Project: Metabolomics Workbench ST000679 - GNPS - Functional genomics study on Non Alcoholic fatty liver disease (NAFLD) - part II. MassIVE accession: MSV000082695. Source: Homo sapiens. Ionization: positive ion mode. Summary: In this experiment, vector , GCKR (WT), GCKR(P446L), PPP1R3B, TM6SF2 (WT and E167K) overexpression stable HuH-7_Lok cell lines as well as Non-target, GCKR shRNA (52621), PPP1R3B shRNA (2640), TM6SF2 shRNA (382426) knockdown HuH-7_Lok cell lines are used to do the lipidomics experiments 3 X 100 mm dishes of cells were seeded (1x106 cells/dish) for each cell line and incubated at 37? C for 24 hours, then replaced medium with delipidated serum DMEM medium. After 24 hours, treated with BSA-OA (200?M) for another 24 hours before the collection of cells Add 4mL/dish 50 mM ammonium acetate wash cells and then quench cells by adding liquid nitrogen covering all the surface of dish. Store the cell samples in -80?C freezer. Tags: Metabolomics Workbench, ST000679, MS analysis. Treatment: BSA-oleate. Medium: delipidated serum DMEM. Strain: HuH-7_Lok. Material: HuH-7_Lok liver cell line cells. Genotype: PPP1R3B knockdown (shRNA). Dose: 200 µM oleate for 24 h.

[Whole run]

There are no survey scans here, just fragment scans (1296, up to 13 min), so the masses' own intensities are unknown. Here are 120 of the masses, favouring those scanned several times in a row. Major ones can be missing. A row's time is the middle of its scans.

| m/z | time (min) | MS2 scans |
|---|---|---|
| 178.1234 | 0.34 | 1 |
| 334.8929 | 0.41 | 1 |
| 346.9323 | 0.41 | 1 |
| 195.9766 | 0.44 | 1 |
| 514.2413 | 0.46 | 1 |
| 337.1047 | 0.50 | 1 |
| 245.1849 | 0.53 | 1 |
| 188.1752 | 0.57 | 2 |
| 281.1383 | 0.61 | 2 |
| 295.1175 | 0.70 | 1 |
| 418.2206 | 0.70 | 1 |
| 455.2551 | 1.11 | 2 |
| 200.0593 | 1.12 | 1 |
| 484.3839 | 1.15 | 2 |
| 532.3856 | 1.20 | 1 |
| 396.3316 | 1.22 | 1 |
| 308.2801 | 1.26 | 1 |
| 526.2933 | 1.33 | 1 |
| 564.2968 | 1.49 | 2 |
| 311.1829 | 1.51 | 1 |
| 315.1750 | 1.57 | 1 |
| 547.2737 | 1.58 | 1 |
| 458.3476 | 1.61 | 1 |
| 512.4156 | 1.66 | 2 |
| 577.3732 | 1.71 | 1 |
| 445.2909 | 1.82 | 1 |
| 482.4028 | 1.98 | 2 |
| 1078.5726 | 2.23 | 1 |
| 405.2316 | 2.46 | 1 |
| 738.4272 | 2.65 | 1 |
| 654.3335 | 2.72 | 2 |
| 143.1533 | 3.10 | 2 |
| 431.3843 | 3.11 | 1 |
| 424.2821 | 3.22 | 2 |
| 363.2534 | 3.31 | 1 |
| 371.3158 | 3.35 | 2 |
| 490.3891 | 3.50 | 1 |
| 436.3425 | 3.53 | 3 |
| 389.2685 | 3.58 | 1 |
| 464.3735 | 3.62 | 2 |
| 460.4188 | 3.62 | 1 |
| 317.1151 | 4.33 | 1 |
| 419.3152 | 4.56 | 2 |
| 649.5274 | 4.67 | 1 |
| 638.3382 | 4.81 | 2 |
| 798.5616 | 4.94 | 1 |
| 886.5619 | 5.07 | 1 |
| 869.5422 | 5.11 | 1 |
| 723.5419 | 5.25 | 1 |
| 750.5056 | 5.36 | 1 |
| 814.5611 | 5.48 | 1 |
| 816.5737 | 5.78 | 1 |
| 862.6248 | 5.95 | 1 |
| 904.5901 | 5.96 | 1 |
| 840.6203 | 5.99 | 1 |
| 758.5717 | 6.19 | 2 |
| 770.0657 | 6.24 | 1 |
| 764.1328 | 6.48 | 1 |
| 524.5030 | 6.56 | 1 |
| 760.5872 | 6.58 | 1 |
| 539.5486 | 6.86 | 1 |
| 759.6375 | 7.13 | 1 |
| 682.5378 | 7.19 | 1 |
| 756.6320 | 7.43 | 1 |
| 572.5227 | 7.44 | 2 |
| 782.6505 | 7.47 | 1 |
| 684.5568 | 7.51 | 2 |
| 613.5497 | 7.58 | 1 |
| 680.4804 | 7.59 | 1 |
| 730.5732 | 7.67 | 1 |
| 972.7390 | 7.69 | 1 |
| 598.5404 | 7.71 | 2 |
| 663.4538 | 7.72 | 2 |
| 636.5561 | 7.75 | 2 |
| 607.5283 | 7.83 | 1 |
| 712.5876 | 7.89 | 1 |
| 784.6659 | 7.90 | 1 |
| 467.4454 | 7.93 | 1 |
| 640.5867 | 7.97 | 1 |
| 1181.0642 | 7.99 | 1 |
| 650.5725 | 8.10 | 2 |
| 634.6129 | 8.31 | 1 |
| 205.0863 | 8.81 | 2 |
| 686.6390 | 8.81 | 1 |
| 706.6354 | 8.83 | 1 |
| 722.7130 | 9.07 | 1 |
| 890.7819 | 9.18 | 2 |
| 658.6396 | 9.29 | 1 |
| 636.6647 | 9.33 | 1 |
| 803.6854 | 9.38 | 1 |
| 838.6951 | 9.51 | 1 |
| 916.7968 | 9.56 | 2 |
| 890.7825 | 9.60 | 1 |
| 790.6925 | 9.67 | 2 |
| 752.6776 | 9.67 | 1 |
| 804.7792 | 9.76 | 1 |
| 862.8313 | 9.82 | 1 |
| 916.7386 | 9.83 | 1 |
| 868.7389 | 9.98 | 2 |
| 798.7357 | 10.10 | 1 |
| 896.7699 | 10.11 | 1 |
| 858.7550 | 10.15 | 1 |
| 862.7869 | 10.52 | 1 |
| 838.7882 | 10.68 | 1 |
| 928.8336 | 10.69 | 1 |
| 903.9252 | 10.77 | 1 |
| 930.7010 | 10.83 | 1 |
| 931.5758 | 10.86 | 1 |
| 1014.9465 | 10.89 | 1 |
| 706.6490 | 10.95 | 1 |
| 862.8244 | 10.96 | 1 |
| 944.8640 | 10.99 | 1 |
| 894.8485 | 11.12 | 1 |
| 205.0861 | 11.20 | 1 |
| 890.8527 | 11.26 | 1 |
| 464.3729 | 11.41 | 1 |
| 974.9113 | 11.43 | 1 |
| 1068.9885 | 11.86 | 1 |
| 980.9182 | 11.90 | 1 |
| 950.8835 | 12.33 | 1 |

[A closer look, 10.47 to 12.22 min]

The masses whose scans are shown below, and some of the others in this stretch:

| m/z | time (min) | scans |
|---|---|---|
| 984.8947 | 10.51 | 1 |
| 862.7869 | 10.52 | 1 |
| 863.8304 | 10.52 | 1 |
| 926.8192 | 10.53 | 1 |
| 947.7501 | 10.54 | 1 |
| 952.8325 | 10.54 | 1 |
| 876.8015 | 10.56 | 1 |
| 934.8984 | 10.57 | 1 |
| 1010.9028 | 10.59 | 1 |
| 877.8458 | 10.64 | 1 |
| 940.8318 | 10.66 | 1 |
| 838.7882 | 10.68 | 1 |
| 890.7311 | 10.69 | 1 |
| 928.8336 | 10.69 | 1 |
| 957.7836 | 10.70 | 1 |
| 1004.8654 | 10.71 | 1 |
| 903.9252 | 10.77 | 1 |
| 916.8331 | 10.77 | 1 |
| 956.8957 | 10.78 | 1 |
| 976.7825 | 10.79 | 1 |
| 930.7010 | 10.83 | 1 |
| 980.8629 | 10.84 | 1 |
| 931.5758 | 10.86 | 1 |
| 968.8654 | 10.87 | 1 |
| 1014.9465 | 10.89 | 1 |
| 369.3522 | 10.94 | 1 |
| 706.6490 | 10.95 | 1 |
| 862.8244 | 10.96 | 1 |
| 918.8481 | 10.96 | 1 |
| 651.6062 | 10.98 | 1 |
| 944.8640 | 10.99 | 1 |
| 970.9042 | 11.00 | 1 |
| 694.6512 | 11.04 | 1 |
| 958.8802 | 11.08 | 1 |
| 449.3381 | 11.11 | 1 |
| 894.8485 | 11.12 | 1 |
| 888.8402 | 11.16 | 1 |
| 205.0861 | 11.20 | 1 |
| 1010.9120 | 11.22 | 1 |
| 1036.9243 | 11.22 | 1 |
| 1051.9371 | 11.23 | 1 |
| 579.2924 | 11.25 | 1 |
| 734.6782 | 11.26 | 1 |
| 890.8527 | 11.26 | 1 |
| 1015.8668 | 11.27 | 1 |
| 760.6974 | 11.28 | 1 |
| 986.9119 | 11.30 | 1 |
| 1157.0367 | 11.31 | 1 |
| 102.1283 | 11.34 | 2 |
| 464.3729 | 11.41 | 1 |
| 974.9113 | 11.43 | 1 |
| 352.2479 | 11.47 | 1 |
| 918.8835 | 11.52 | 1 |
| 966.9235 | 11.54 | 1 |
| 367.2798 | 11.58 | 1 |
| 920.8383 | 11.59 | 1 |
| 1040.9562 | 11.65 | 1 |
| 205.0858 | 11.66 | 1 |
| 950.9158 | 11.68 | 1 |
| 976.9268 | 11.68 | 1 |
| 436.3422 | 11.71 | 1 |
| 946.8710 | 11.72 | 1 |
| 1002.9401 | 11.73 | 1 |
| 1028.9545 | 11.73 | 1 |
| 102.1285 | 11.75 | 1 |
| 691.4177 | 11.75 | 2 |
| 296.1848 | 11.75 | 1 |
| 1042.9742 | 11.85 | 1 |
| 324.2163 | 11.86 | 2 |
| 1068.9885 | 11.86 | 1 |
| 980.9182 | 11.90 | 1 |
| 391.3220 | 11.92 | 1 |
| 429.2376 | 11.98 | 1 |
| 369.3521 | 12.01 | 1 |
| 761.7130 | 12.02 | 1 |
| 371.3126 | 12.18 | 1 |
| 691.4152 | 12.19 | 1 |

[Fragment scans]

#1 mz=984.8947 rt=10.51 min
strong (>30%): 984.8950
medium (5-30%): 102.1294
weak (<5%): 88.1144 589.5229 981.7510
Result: Best ion formula, uncertain: C63H118NO6+. A better scan would help confirm this.

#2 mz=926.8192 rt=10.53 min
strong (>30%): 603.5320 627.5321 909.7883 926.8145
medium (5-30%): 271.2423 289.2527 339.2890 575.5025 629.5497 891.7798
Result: triacylglycerol; TG 56:5; C59H104O6; [M+NH4]+. Only the total of carbons and double bonds is known.
Peak formulas, by exact mass:
  271.2423 C20H31+
  289.2527 C20H33O+
  339.2890 C21H39O3+
  575.5025 C37H67O4+
  603.5320 C39H71O4+
  627.5321 C41H71O4+
  629.5497 C41H73O4+
  891.7798 C59H103O5+ (loss of H2O + NH3)
  909.7883 C59H105O6+ (loss of NH3)
  926.8145 precursor

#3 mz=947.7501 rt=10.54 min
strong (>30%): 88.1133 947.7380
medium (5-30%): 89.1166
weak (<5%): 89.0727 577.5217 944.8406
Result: Comes out with scan 2, and the two masses fit one molecule, C59H104O6, as [M+NH4]+ there and [M+K]+ here. So this ion is probably C59H104KO6+.

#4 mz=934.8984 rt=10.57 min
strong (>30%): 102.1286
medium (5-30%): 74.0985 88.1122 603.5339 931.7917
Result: By mass alone: 102.1286 C6H16N+, 88.1122 C5H14N+.

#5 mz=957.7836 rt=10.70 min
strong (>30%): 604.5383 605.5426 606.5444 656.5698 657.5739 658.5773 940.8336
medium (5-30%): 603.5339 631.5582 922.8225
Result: The ion is C61H106NaO6+. This ion alone may not settle the call.

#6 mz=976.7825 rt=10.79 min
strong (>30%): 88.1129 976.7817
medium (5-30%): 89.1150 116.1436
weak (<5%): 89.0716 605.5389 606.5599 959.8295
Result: By mass alone: 116.1436 C7H18N+, 88.1129 C5H14N+.

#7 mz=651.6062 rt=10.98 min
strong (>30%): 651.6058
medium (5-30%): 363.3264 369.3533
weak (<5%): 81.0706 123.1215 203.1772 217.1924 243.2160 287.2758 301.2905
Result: Tentatively the lipid CE 18:1 (C45H78O2, [M+H]+). A better scan would help confirm this. (p = 0.59).
Peak formulas, by exact mass:
  81.0706 C6H9+
  301.2905 C22H37+
  363.3264 C24H43O2+
  369.3533 C27H45+
  651.6058 precursor

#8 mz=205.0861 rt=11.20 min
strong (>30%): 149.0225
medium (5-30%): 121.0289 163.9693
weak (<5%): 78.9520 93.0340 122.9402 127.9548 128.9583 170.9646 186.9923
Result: Likely Monobutyl phthalate, CCCCOC(=O)c1ccccc1C(=O)O or a close isomer (C12H14O4, [M+H-H2O]+). (p = 0.83). Likely class: Benzene and substituted derivatives.
Peak formulas, by exact mass:
  93.0340 C6H5O+ (loss of C6H8O2)
  121.0289 C7H5O2+ (loss of C5H8O)
  149.0225 C8H5O3+ (loss of C4H8)
Ranked candidates for C12H14O4 [M+H-H2O]+:
  Monobutyl phthalate, CCCCOC(=O)c1ccccc1C(=O)O (39%)
  other (61%)

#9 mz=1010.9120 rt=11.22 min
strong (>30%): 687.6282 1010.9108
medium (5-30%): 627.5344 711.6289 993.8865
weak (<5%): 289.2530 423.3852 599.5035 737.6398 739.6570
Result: triacylglycerol; TG 62:5; C65H116O6; [M+NH4]+. Only the total of carbons and double bonds is known.
Peak formulas, by exact mass:
  289.2530 C20H33O+
  423.3852 C27H51O3+
  599.5035 C39H67O4+
  627.5344 C41H71O4+
  687.6282 C45H83O4+
  711.6289 C47H83O4+
  739.6570 C49H87O4+
  993.8865 C65H117O6+ (loss of NH3)
  1010.9108 precursor

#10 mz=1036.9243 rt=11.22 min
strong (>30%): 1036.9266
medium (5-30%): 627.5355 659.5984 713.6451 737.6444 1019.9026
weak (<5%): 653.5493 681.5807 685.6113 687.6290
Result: Best ion formula, uncertain: C67H122NO6+.
Peak formulas, by exact mass:
  627.5355 C41H71O4+
  653.5493 C43H73O4+
  659.5984 C43H79O4+
  681.5807 C45H77O4+
  685.6113 C45H81O4+
  687.6290 C45H83O4+
  713.6451 C47H85O4+
  737.6444 C49H85O4+
  1019.9026 C67H119O6+ (loss of NH3)
  1036.9266 precursor

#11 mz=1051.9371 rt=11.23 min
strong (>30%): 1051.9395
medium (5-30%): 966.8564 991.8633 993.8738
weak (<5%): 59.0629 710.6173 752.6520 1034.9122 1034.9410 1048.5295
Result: Best ion formula, uncertain: C67H123N2O6+. This ion alone may not settle the call. (p = 0.78).
Peak formulas, by exact mass:
  752.6520 C49H86NO4+
  991.8633 C65H115O6+ (loss of C2H8N2)
  993.8738 C64H115NO6+•
  1034.9122 C67H120NO6+ (loss of NH3)
  1051.9395 precursor

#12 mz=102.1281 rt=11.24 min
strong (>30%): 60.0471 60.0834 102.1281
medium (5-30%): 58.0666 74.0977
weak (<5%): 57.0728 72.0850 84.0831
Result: Best ion formula, uncertain: C6H16N+. Possibly formed in the source.

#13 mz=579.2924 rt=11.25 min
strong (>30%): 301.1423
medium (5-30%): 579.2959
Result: Best ion formula, uncertain: C32H44NaO8+. A better scan would help confirm this. (p = 0.88)

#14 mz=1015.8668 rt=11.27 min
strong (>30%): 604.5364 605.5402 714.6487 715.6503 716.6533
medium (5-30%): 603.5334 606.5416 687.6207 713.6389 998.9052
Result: Elutes with scan 9, and the two masses fit one molecule, C65H116O6, as [M+NH4]+ there and [M+Na]+ here. The ion is then C65H116NaO6+.

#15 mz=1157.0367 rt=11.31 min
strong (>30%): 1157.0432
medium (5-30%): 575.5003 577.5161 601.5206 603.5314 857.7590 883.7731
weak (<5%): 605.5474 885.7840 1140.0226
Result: Ion C73H138NO8+, likely [M+NH4]+ of C73H134O8; structure open.

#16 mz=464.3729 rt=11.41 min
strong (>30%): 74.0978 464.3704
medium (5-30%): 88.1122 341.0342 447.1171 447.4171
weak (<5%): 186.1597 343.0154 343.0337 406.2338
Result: Best ion formula, uncertain: C28H50NO4+. A better scan would help confirm this.

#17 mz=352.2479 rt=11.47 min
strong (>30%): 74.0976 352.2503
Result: The ion is C20H34NO4+. A better scan would help confirm this.

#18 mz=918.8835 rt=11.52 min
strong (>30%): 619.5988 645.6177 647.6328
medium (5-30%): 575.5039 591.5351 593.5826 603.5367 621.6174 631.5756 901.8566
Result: Best ion formula, uncertain: C59H116NO5+.
Peak formulas, by exact mass:
  591.5351 C38H71O4+
  619.5988 C41H79O3+
  621.6174 C41H81O3+
  645.6177 C43H81O3+
  647.6328 C43H83O3+
  901.8566 C59H113O5+ (loss of NH3)

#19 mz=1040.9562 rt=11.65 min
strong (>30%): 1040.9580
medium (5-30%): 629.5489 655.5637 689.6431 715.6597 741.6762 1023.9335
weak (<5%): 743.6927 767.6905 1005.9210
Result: Ion C67H126NO6+, likely [M+NH4]+ of C67H122O6; structure open. (p = 0.72).
Peak formulas, by exact mass:
  629.5489 C41H73O4+
  655.5637 C43H75O4+
  689.6431 C45H85O4+
  715.6597 C47H87O4+
  741.6762 C49H89O4+
  743.6927 C49H91O4+
  767.6905 C51H91O4+
  1005.9210 C67H121O5+ (loss of H2O + NH3)
  1023.9335 C67H123O6+ (loss of NH3)
  1040.9580 precursor

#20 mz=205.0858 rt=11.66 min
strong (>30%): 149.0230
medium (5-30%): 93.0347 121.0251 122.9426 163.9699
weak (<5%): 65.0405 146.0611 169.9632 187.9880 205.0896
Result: Likely Monobutyl phthalate, CCCCOC(=O)c1ccccc1C(=O)O or a close isomer (C12H14O4, [M+H-H2O]+). (p = 0.83). Likely class: Benzene and substituted derivatives.
Peak formulas, by exact mass:
  149.0230 C8H5O3+ (loss of C4H8)
Ranked candidates for C12H14O4 [M+H-H2O]+:
  Monobutyl phthalate, CCCCOC(=O)c1ccccc1C(=O)O (40%)
  other (60%)

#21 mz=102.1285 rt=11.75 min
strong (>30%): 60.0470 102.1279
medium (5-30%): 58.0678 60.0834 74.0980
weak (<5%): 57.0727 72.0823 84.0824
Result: Best ion formula, uncertain: C6H16N+.

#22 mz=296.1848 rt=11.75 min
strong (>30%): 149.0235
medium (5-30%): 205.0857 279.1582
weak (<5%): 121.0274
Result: Likely Dibutyl phthalate, CCCCOC(=O)c1ccccc1C(=O)OCCCC or a close isomer (C16H22O4, [M+NH4]+). (p = 0.90). Likely class: Benzene and substituted derivatives.
Peak formulas, by exact mass:
  149.0235 C8H5O3+
  279.1582 C16H23O4+ (loss of NH3)
Ranked candidates for C16H22O4 [M+NH4]+:
  Dibutyl phthalate, CCCCOC(=O)c1ccccc1C(=O)OCCCC (45%)
  Diisobutyl phthalate, CC(C)COC(=O)c1ccccc1C(=O)OCC(C)C (3%)
  other (52%)

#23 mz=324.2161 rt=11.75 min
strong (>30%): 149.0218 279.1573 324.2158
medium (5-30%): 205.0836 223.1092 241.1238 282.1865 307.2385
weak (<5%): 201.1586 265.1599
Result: The ion is C18H30NO4+. A better scan would help confirm this.

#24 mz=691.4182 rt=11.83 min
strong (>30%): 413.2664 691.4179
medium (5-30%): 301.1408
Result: Best ion formula, uncertain: C40H60NaO8+. (p = 0.88).
Peak formulas, by exact mass:
  301.1408 C16H22NaO4+
  691.4179 precursor

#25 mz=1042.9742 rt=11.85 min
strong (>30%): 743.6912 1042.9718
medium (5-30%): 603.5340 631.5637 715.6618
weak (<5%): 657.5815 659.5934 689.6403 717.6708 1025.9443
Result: Best ion formula, uncertain: C67H128NO6+.
Peak formulas, by exact mass:
  603.5340 C39H71O4+
  631.5637 C41H75O4+
  657.5815 C43H77O4+
  659.5934 C43H79O4+
  689.6403 C45H85O4+
  715.6618 C47H87O4+
  743.6912 C49H91O4+
  1025.9443 C67H125O6+ (loss of NH3)
  1042.9718 precursor

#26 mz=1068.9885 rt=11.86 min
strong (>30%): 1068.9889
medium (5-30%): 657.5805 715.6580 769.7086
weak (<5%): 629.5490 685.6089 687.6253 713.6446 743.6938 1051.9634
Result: Ion C69H130NO6+, likely [M+NH4]+ of C69H126O6; structure open. (p = 0.90).
Peak formulas, by exact mass:
  629.5490 C41H73O4+
  657.5805 C43H77O4+
  685.6089 C45H81O4+
  687.6253 C45H83O4+
  713.6446 C47H85O4+
  715.6580 C47H87O4+
  743.6938 C49H91O4+
  769.7086 C51H93O4+
  1051.9634 C69H127O6+ (loss of NH3)
  1068.9889 precursor

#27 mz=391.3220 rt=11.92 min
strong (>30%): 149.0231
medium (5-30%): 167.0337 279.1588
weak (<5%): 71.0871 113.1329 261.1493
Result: Ion C25H43O3+, likely [M+H]+ of C25H42O3; structure open.

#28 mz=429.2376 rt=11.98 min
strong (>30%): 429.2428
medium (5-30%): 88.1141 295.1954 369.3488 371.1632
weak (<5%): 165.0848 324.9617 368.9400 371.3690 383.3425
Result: Not annotated.

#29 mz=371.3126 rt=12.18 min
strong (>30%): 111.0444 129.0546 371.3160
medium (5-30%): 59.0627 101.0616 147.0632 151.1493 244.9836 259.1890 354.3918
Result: By mass alone: 111.0444 C6H7O2+.

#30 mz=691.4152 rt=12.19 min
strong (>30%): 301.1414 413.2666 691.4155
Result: Best ion formula, uncertain: C40H60NaO8+. A better scan would help confirm this. (p = 0.88).
Peak formulas, by exact mass:
  301.1414 C16H22NaO4+
  691.4155 precursor

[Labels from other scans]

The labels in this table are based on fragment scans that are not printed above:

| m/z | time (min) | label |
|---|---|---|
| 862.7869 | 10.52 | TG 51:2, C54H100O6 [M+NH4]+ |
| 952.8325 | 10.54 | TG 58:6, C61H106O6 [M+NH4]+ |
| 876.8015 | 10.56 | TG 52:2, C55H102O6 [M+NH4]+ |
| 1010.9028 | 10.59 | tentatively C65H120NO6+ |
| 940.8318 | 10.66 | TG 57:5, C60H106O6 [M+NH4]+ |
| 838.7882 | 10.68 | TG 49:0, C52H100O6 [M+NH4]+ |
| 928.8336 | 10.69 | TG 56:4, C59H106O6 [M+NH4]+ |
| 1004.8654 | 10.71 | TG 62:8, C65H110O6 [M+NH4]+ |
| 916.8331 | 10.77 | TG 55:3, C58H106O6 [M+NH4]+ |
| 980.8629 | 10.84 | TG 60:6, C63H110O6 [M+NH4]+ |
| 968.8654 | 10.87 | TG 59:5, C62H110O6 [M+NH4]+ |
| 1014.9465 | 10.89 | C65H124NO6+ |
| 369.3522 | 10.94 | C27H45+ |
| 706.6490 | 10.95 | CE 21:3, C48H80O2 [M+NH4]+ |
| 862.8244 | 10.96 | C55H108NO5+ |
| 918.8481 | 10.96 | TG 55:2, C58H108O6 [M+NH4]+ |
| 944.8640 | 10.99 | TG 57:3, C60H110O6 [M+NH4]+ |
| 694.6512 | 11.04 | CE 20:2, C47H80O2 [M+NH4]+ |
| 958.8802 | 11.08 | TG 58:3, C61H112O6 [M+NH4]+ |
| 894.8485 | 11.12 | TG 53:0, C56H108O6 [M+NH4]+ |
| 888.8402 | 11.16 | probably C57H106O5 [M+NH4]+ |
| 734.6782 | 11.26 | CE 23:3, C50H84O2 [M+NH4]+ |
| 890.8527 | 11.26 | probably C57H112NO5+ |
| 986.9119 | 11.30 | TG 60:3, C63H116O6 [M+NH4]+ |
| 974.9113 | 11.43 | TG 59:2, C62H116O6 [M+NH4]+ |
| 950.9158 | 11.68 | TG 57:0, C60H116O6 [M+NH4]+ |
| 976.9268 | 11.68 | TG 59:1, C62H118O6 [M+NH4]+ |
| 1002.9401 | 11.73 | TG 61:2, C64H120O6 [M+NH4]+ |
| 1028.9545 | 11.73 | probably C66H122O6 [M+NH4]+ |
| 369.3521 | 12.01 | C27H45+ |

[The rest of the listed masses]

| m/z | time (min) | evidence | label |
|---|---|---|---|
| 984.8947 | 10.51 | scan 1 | tentatively C63H118NO6+ |
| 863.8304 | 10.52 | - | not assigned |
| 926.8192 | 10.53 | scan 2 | TG 56:5, C59H104O6 [M+NH4]+ |
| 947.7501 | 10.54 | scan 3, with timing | probably [M+K]+ of the molecule that gives 926.8192 (TG 56:5) |
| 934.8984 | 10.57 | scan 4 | not assigned |
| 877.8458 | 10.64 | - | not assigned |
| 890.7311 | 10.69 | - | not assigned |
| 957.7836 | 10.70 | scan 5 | probably C61H106NaO6+ |
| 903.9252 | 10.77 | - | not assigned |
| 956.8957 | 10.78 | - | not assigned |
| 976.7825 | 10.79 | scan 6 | not assigned |
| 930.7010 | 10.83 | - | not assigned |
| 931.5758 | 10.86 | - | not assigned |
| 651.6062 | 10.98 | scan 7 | tentatively CE 18:1, C45H78O2 [M+H]+ |
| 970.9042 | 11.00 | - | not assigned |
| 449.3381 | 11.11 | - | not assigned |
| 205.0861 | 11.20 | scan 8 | likely Monobutyl phthalate or an isomer, C12H14O4 [M+H-H2O]+, usually a lab contaminant |
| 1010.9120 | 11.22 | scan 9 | TG 62:5, C65H116O6 [M+NH4]+ |
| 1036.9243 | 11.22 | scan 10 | tentatively C67H122NO6+ |
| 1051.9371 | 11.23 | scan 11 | tentatively C67H123N2O6+ |
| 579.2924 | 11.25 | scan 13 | tentatively C32H44NaO8+ |
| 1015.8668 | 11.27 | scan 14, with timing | probably [M+Na]+ of the molecule that gives 1010.9120 (TG 62:5) |
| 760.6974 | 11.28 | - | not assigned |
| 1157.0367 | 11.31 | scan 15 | probably C73H134O8 [M+NH4]+ |
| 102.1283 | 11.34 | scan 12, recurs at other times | tentatively C6H16N+ (perhaps background, or a peak's tail) |
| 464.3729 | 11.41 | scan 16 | tentatively C28H50NO4+ |
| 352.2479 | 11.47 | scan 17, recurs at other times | probably C20H34NO4+ (perhaps background, or a peak's tail) |
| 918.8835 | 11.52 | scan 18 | tentatively C59H116NO5+ |
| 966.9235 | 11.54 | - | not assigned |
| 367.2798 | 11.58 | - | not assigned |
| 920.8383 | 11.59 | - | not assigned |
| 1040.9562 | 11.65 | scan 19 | probably C67H122O6 [M+NH4]+ |
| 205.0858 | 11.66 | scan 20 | likely Monobutyl phthalate or an isomer, C12H14O4 [M+H-H2O]+, usually a lab contaminant |
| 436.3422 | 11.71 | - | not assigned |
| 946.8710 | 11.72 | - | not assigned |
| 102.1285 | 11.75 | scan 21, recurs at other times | tentatively C6H16N+ (perhaps background, or a peak's tail) |
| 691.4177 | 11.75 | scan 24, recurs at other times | tentatively C40H60NaO8+ (perhaps background, or a peak's tail) |
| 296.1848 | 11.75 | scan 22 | likely Dibutyl phthalate or an isomer, C16H22O4 [M+NH4]+, usually a lab contaminant |
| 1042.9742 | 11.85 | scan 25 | tentatively C67H128NO6+ |
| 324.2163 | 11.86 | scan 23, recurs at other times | probably C18H30NO4+ (perhaps background, or a peak's tail) |
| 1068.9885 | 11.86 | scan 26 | probably C69H126O6 [M+NH4]+ |
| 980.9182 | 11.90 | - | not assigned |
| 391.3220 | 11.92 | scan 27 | probably C25H42O3 [M+H]+ |
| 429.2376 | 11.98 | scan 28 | not assigned |
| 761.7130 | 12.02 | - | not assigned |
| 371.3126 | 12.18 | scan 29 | not assigned |
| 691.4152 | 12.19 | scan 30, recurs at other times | tentatively C40H60NaO8+ (perhaps background, or a peak's tail) |

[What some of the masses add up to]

- At 10.53 min, 2 masses probably come from one molecule, TG 56:5 (C59H104O6): 926.8192 [M+NH4]+ and 947.7501 [M+K]+.
- At 11.22 min, 2 masses probably come from one molecule, TG 62:5 (C65H116O6): 1010.9120 [M+NH4]+ and 1015.8668 [M+Na]+.